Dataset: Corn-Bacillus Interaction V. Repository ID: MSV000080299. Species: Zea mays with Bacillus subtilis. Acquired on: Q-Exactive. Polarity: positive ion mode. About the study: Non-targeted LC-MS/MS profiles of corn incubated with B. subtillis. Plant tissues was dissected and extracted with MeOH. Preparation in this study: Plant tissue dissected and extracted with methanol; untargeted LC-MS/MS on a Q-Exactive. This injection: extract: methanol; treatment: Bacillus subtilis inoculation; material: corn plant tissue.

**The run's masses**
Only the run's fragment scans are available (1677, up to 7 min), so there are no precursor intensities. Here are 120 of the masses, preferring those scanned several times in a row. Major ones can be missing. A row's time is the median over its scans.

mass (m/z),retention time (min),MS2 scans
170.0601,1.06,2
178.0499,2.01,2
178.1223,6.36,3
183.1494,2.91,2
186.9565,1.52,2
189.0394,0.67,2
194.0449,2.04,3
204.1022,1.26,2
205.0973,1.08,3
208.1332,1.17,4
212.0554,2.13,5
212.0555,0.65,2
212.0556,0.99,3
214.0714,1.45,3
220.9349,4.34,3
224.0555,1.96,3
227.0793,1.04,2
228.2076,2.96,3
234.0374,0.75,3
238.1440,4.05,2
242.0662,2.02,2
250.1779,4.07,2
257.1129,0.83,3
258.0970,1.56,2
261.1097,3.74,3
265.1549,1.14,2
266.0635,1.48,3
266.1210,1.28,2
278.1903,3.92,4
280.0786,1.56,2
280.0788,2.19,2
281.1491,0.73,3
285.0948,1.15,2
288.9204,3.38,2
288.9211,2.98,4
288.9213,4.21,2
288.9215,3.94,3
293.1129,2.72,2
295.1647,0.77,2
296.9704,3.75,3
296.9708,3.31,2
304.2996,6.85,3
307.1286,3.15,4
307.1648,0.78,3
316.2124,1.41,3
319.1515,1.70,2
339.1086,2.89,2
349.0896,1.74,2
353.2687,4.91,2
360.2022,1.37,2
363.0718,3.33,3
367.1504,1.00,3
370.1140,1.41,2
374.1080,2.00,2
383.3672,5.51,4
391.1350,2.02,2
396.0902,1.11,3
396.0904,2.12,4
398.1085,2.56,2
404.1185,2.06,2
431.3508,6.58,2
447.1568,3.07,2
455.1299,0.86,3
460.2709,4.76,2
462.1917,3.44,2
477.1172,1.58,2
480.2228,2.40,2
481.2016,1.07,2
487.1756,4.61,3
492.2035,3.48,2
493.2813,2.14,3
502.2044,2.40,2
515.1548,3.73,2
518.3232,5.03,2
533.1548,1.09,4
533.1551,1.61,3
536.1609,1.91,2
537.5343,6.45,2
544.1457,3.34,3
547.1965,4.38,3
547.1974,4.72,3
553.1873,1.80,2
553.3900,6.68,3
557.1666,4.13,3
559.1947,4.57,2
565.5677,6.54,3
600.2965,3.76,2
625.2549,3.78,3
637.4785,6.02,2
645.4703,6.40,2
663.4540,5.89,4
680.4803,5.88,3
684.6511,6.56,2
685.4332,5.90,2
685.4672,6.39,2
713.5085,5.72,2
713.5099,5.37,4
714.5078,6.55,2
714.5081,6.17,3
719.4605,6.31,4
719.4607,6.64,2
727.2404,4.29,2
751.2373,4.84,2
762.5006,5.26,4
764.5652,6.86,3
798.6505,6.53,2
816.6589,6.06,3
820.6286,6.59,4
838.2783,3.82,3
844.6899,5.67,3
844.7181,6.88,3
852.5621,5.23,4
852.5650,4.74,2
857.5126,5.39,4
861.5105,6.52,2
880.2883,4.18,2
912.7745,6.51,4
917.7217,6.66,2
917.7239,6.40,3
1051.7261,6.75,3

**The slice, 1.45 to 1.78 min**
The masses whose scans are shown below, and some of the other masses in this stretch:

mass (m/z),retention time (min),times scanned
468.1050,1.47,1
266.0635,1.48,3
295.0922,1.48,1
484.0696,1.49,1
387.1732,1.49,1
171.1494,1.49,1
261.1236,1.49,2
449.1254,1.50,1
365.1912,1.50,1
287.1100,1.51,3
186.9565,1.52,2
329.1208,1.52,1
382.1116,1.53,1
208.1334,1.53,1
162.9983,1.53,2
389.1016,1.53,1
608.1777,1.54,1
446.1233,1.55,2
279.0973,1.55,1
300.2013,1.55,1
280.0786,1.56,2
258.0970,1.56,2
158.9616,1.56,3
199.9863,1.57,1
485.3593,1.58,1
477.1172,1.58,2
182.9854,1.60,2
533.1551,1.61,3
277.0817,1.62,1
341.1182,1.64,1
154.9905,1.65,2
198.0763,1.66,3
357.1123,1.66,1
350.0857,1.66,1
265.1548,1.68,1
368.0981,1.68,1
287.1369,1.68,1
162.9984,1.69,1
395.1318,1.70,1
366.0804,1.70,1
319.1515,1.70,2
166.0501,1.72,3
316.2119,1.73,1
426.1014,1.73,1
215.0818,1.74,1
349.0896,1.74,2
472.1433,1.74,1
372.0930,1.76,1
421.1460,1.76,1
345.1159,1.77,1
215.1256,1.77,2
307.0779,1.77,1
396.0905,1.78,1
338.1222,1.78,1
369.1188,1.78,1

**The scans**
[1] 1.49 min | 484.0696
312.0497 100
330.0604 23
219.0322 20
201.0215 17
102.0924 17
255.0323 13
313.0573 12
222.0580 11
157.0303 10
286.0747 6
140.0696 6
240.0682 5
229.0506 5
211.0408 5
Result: Tentative composition C17H19NNaO14+. This ion alone may not settle the call.
Peak formulas, by exact mass:
  222.0580 C5H13NNaO7+
  229.0506 C13H9O4+
  312.0497 C16H10NO6+
  330.0604 C16H12NO7+

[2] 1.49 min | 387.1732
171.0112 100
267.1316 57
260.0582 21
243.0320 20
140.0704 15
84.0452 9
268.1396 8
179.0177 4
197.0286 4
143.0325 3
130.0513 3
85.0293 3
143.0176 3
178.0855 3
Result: Tentative composition C15H28N2NaO8+. This scan alone may not settle the call.

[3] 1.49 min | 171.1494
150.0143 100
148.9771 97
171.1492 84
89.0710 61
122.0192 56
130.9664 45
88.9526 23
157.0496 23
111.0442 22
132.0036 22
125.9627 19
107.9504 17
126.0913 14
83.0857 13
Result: Tentative composition C9H19N2O+. May be an in-source fragment. Some main peaks are unassigned, so the spectrum may be mixed.

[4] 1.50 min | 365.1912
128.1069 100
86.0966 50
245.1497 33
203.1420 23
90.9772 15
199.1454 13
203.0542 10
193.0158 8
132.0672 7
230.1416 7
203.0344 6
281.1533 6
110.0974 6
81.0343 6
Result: Likely formula C15H28N2O8 ([M+H]+, ion C15H29N2O8+).
Peak formulas, by exact mass:
  81.0343 C5H5O+
  86.0966 C5H12N+
  110.0974 C7H12N+
  128.1069 C7H14NO+
  203.0542 C8H11O6+
  203.1420 C14H19O+
  245.1497 C11H21N2O4+

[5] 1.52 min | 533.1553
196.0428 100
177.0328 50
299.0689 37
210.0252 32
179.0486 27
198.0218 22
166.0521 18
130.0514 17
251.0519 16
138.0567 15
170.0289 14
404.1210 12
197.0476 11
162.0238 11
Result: Likely formula C20H28N4O11S ([M+H]+, ion C20H29N4O11S+). Class: Carboxylic acids and derivatives.
Peak formulas, by exact mass:
  162.0238 C8H6N2S+•
  170.0289 C3H8NO7+
  196.0428 C9H10NO2S+
  198.0218 C8H8NO3S+
  210.0252 C5H8NO8+
  299.0689 C12H15N2O5S+

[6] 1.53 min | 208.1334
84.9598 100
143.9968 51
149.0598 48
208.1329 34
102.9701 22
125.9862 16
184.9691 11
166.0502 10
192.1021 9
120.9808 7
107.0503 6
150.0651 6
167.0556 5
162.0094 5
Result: Tentative composition C12H18NO2+. Some main peaks are unassigned, so the spectrum may be mixed.

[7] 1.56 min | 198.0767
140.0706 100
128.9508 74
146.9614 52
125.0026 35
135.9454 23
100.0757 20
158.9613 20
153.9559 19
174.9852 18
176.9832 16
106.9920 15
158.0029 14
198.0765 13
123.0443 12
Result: Tentative composition C9H12NO4+. This scan alone may not settle the call. Some main peaks are unassigned, so the spectrum may be mixed.

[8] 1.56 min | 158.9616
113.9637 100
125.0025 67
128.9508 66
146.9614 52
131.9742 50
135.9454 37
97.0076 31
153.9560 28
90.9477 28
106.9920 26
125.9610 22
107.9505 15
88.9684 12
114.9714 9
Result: Likely salt cluster ion.

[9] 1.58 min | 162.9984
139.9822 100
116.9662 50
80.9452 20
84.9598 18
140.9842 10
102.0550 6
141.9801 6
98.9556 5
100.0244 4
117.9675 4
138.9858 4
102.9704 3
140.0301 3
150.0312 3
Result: Likely inorganic or metal-containing ion.

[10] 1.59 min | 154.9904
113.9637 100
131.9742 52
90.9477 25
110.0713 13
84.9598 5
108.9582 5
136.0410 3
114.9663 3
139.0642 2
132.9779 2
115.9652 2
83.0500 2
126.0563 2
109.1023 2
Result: Likely inorganic or metal-containing ion.

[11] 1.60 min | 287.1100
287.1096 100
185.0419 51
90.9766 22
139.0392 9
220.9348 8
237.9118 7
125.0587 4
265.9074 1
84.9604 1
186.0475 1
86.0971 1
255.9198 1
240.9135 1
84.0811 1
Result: Likely formula C11H20O7 ([M+Na]+, ion C11H20NaO7+).
Structure candidates for C11H20O7 [M+Na]+, most likely first:
  CC(C)CC(=O)OC1OC(CO)C(O)C(O)C1O 0.15
  CCC(C)C(=O)OC1OC(CO)C(O)C(O)C1O (in silico) 0.06
  not listed 0.79
Peak formulas, by exact mass:
  139.0392 C7H7O3+
  185.0419 C6H10NaO5+
  287.1096 C11H20NaO7+ (precursor)

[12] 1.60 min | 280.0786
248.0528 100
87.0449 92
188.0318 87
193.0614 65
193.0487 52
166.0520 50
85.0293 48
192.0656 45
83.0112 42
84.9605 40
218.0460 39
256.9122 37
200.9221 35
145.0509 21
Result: Neutral losses: CH4O to 248.0528. Low-mass fragments fit 87.0449 C4H7O2+, 85.0293 C4H5O2+.

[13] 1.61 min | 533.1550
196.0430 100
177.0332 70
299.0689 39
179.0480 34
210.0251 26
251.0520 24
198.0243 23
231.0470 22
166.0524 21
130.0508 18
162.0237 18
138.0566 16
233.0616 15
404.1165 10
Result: Likely formula C20H28N4O11S ([M+H]+, ion C20H29N4O11S+). Class: Carboxylic acids and derivatives.
Peak formulas, by exact mass:
  130.0508 C5H8NO3+
  179.0480 C5H11N2O3S+
  196.0430 C9H10NO2S+
  198.0243 C4H8NO8+
  210.0251 C5H8NO8+
  233.0616 C4H13N2O9+
  299.0689 C12H15N2O5S+

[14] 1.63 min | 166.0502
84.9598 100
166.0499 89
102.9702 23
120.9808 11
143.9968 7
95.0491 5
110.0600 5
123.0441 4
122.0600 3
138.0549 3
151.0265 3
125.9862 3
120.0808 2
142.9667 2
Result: Ion formula C8H8NO3+; adduct and structure open. May be an in-source fragment. Some main peaks are unassigned, so the spectrum may be mixed.

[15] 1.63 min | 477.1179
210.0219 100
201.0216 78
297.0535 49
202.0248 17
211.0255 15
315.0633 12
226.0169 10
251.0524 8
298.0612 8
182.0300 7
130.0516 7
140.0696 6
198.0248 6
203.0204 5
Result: Tentative composition C18H25N2O11S+. This scan alone may not settle the call.
Peak formulas, by exact mass:
  182.0300 C4H8NO7+
  198.0248 C4H8NO8+
  201.0216 C8H9O4S+
  210.0219 C9H8NO3S+
  226.0169 C9H8NO4S+
  297.0535 C12H13N2O5S+
  315.0633 C12H15N2O6S+

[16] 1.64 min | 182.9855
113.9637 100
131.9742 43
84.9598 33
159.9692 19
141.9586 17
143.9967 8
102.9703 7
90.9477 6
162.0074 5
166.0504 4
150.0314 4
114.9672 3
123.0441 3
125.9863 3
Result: Likely inorganic or metal-containing ion.

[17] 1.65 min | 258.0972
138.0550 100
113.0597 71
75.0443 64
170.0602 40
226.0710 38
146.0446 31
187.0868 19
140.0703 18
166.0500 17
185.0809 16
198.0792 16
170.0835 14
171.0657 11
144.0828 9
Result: Tentative composition C11H16NO6+.
Peak formulas, by exact mass:
  75.0443 C3H7O2+
  113.0597 C6H9O2+
  138.0550 C7H8NO2+
  140.0703 C7H10NO2+
  146.0446 C5H8NO4+
  166.0500 C8H8NO3+ (loss of C3H8O3)
  185.0809 C9H13O4+ (loss of C2H3NO2)
  226.0710 C10H12NO5+ (loss of CH4O)

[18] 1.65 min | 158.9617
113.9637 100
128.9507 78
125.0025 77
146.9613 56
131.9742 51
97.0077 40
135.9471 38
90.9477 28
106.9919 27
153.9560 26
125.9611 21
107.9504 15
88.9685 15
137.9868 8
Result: Likely salt cluster ion.

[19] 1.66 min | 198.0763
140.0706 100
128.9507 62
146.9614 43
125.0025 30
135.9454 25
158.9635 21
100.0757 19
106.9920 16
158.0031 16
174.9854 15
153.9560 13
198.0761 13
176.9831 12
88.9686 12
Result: Tentative composition C9H12NO4+. This scan alone may not settle the call. Some main peaks are unassigned, so the spectrum may be mixed.

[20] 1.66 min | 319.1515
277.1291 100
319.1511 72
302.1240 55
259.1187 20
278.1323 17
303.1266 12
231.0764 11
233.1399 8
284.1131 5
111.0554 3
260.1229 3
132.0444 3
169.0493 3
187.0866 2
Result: Tentative composition C14H19N6O3+.
Peak formulas, by exact mass:
  231.0764 C12H11N2O3+ (loss of C2H8N4)
  233.1399 C12H17N4O+ (loss of C2H2N2O2)
  259.1187 C13H15N4O2+ (loss of CH4N2O)
  277.1291 C13H17N4O3+ (loss of CH2N2)
  284.1131 C14H14N5O2+ (loss of H2O + NH3)
  302.1240 C14H16N5O3+ (loss of NH3)
  319.1511 C14H19N6O3+ (precursor)

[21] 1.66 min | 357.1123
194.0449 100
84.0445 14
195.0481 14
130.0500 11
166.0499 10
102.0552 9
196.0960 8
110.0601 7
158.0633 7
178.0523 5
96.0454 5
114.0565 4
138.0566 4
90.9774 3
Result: Low-mass fragments fit 130.0500 C5H8NO3+, 110.0601 C6H8NO+, 102.0552 C4H8NO2+, 84.0445 C4H6NO+.

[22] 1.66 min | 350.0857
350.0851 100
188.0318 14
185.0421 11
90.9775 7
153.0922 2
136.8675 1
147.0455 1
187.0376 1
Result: Tentative composition C14H17NNaO8+.
Peak formulas, by exact mass:
  185.0421 C6H10NaO5+
  187.0376 C9H8NaO3+
  188.0318 C8H7NNaO3+
  350.0851 C14H17NNaO8+ (precursor)

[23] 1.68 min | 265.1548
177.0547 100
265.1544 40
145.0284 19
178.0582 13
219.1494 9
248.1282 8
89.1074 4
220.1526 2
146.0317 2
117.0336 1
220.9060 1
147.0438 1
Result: Feruloylputrescine, COc1cc(C=CC(=O)NCCCCN)ccc1O; C14H20N2O3, [M+H]+. No standard was run. Class: Cinnamic acids and derivatives.
Structure candidates for C14H20N2O3 [M+H]+, most likely first:
  Feruloylputrescine, COc1cc(C=CC(=O)NCCCCN)ccc1O 0.99
  not listed 0.01
Peak formulas, by exact mass:
  89.1074 C4H13N2+ from *NCCCCN
  145.0284 C9H5O2+
  177.0547 C10H9O3+ feruloyl acylium
  219.1494 C13H19N2O+ (loss of CH2O2)
  248.1282 C14H18NO3+ (loss of NH3)
  265.1544 C14H21N2O3+ (precursor)

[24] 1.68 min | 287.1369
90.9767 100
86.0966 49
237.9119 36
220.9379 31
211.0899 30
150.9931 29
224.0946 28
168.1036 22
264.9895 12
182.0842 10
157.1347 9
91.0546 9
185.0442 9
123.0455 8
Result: Comes out with scan 23, and together they fit one molecule, C14H20N2O3, as [M+H]+ there and [M+Na]+ here. From this scan alone: Low-mass fragments fit 91.0546 C7H7+, 86.0966 C5H12N+. Commonly read as 86.0966 (leucine or isoleucine immonium), though other structures fit.

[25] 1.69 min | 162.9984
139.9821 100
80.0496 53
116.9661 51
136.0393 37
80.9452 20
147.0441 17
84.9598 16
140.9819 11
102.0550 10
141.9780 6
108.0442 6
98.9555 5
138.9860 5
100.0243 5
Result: Likely inorganic or metal-containing ion. This scan alone may not settle the call.

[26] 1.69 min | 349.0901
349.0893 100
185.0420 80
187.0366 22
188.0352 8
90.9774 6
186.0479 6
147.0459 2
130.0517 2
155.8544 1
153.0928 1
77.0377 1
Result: [M+Na]+ of C15H18O8; probably Coumaroyl Hexoside, O=C(C=Cc1ccc(O)cc1)OC1OC(CO)C(O)C(O)C1O or a near isomer. This scan alone may not settle the call.
Structure candidates for C15H18O8 [M+Na]+, most likely first:
  Coumaroyl Hexoside, O=C(C=Cc1ccc(O)cc1)OC1OC(CO)C(O)C(O)C1O 0.10
  O=C(O)C=Cc1ccc(OC2OC(CO)C(O)C(O)C2O)cc1 0.03
  not listed 0.87
Peak formulas, by exact mass:
  185.0420 C6H10NaO5+
  187.0366 C9H8NaO3+
  349.0893 C15H18NaO8+ (precursor)

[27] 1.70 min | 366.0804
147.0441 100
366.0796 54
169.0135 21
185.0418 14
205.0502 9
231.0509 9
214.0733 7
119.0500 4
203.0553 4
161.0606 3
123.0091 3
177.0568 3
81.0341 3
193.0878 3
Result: Tentatively DIBOA + O-Hex, O=C1C(OC2OC(CO)C(O)C(O)C2O)Oc2ccccc2N1O or a related isomer (C14H17NO9, [M+Na]+). This scan alone may not settle the call.
Structure candidates for C14H17NO9 [M+Na]+, most likely first:
  DIBOA + O-Hex, O=C1C(OC2OC(CO)C(O)C(O)C2O)Oc2ccccc2N1O 0.22
  O=C1C(O)Oc2ccccc2N1OC1OC(CO)C(O)C(O)C1O 0.04
  O=C1C(OC2OC(CO)C(O)C(O)C2O)c2ccccc2ON1O 0.04
  O=C1C(OC2C(CO)OC(O)C(O)C2O)Oc2ccccc2N1O 0.03
  not listed 0.67
Peak formulas, by exact mass:
  119.0500 C8H7O+
  147.0441 C9H7O2+
  169.0135 C7H5O5+
  185.0418 C6H10NaO5+
  205.0502 C11H9O4+
  231.0509 C9H11O7+
  366.0796 C14H17NNaO9+ (precursor)

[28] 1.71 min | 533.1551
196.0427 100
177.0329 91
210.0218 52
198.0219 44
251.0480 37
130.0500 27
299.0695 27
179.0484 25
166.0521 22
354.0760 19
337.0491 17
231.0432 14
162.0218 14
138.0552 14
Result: Likely formula C20H28N4O11S ([M+H]+, ion C20H29N4O11S+). Class: Carboxylic acids and derivatives.
Peak formulas, by exact mass:
  130.0500 C5H8NO3+
  138.0552 C7H8NO2+
  162.0218 C5H8NO3S+
  196.0427 C9H10NO2S+
  198.0219 C8H8NO3S+
  210.0218 C9H8NO3S+
  299.0695 C12H15N2O5S+
  337.0491 C14H13N2O6S+
  354.0760 C14H16N3O6S+

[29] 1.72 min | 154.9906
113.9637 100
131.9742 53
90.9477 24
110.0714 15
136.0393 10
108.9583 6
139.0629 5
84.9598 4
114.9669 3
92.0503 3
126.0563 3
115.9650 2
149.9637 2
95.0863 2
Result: Likely inorganic or metal-containing ion.

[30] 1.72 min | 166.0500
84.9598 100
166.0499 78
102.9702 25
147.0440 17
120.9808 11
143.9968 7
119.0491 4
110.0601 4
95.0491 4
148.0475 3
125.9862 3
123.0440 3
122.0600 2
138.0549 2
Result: Tentative composition C8H8NO3+. May be an in-source fragment. Some main peaks are unassigned, so the spectrum may be mixed.

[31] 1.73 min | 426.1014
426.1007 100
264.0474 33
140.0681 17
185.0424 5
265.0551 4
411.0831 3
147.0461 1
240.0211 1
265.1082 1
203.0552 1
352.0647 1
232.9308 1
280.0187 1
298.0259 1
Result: Likely formula C16H21NO11 ([M+Na]+, ion C16H21NNaO11+).
Structure candidates for C16H21NO11 [M+Na]+, most likely first:
  COc1ccc2c(c1OC)OC(OC1OC(CO)C(O)C(O)C1O)C(=O)N2O 0.13
  not listed 0.87
Peak formulas, by exact mass:
  140.0681 C5H11NNaO2+
  185.0424 C6H10NaO5+
  264.0474 C10H11NNaO6+
  265.0551 C9H13O9+
  426.1007 C16H21NNaO11+ (precursor)

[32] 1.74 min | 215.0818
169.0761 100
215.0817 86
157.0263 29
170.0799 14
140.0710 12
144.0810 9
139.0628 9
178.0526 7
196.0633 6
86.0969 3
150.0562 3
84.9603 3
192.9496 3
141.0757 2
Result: Likely formula C12H10N2O2 ([M+H]+, ion C12H11N2O2+).
Peak formulas, by exact mass:
  144.0810 C10H10N+ (loss of C2HNO2)
  169.0761 C11H9N2+ (loss of CH2O2)
  215.0817 C12H11N2O2+ (precursor)

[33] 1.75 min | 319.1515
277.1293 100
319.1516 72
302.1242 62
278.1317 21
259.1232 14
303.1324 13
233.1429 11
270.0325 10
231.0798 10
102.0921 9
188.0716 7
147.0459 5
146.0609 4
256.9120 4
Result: Tentative composition C14H19N6O3+.
Peak formulas, by exact mass:
  102.0921 C5H12NO+
  146.0609 C9H8NO+
  188.0716 C11H10NO2+
  277.1293 C13H17N4O3+ (loss of CH2N2)
  302.1242 C14H16N5O3+ (loss of NH3)
  303.1324 C14H17N5O3+•
  319.1516 C14H19N6O3+ (precursor)

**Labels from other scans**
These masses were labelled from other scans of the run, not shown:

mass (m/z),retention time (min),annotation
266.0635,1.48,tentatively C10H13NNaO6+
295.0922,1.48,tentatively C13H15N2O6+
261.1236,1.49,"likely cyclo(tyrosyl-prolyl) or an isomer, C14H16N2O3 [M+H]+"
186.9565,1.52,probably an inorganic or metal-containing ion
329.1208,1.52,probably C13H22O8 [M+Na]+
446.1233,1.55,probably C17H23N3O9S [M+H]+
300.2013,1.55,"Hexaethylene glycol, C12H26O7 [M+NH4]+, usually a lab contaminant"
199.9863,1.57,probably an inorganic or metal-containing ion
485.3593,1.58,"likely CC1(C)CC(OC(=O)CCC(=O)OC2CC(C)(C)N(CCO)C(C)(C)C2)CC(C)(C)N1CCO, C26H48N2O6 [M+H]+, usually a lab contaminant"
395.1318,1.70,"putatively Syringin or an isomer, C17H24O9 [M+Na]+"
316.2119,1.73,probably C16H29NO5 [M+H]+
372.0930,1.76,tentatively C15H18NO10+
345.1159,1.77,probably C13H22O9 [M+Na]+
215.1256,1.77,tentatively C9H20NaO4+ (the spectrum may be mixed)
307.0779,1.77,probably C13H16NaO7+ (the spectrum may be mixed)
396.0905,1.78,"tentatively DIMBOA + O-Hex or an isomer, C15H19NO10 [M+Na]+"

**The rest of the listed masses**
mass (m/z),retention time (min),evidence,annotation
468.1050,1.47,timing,probably [M+Na]+ of the molecule that gives 446.1233 (C17H23N3O9S)
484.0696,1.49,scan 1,tentatively C17H19NNaO14+
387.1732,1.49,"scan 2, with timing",probably [M+Na]+ of the molecule that gives 365.1912 (C15H28N2O8)
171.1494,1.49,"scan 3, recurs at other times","tentatively C9H19N2O+ (the spectrum may be mixed) (perhaps background, or a peak's tail)"
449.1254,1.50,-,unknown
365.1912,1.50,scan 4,probably C15H28N2O8 [M+H]+
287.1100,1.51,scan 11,probably C11H20O7 [M+Na]+
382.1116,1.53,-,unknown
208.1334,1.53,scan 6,tentatively C12H18NO2+ (the spectrum may be mixed)
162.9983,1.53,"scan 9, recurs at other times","probably an inorganic or metal-containing ion (perhaps background, or a peak's tail)"
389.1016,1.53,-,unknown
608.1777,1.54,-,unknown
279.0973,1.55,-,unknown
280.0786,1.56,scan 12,unknown
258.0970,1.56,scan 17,tentatively C11H16NO6+
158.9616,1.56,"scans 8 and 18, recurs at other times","probably a salt cluster ion (perhaps background, or a peak's tail)"
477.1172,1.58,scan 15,tentatively C18H25N2O11S+
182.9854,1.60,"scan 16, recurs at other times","probably an inorganic or metal-containing ion (perhaps background, or a peak's tail)"
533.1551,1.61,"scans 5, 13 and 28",probably C20H28N4O11S [M+H]+
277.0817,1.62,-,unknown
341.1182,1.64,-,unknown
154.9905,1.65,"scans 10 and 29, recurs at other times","probably an inorganic or metal-containing ion (perhaps background, or a peak's tail)"
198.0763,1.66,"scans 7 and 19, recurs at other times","tentatively C9H12NO4+ (the spectrum may be mixed) (perhaps background, or a peak's tail)"
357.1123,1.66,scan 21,unknown
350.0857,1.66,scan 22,tentatively C14H17NNaO8+
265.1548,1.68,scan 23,"Feruloylputrescine, C14H20N2O3 [M+H]+"
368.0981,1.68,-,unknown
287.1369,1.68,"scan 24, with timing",probably [M+Na]+ of the molecule that gives 265.1548 (Feruloylputrescine)
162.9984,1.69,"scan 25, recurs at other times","probably an inorganic or metal-containing ion (perhaps background, or a peak's tail)"
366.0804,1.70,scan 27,"tentatively DIBOA + O-Hex or an isomer, C14H17NO9 [M+Na]+"
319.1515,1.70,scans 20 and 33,tentatively C14H19N6O3+
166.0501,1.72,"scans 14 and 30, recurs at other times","probably C8H8NO3+ (the spectrum may be mixed) (perhaps background, or a peak's tail)"
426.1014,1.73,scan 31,probably C16H21NO11 [M+Na]+
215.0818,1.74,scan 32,probably C12H10N2O2 [M+H]+
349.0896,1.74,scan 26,"likely Coumaroyl Hexoside or an isomer, C15H18O8 [M+Na]+"
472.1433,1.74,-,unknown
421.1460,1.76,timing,probably [M+NH4]+ of the molecule that gives 426.1014 (C16H21NO11)
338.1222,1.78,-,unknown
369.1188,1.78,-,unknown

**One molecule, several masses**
- At 1.50 min, 2 masses probably come from one molecule, C15H28N2O8: 365.1912 [M+H]+ and 387.1732 [M+Na]+.
- At 1.55 min, 2 masses probably come from one molecule, C17H23N3O9S: 446.1233 [M+H]+ and 468.1050 [M+Na]+.
- At 1.68 min, 2 masses probably come from one molecule, Feruloylputrescine (C14H20N2O3): 265.1548 [M+H]+ and 287.1369 [M+Na]+.
- At 1.73 min, 2 masses probably come from one molecule, C16H21NO11: 426.1014 [M+Na]+ and 421.1460 [M+NH4]+.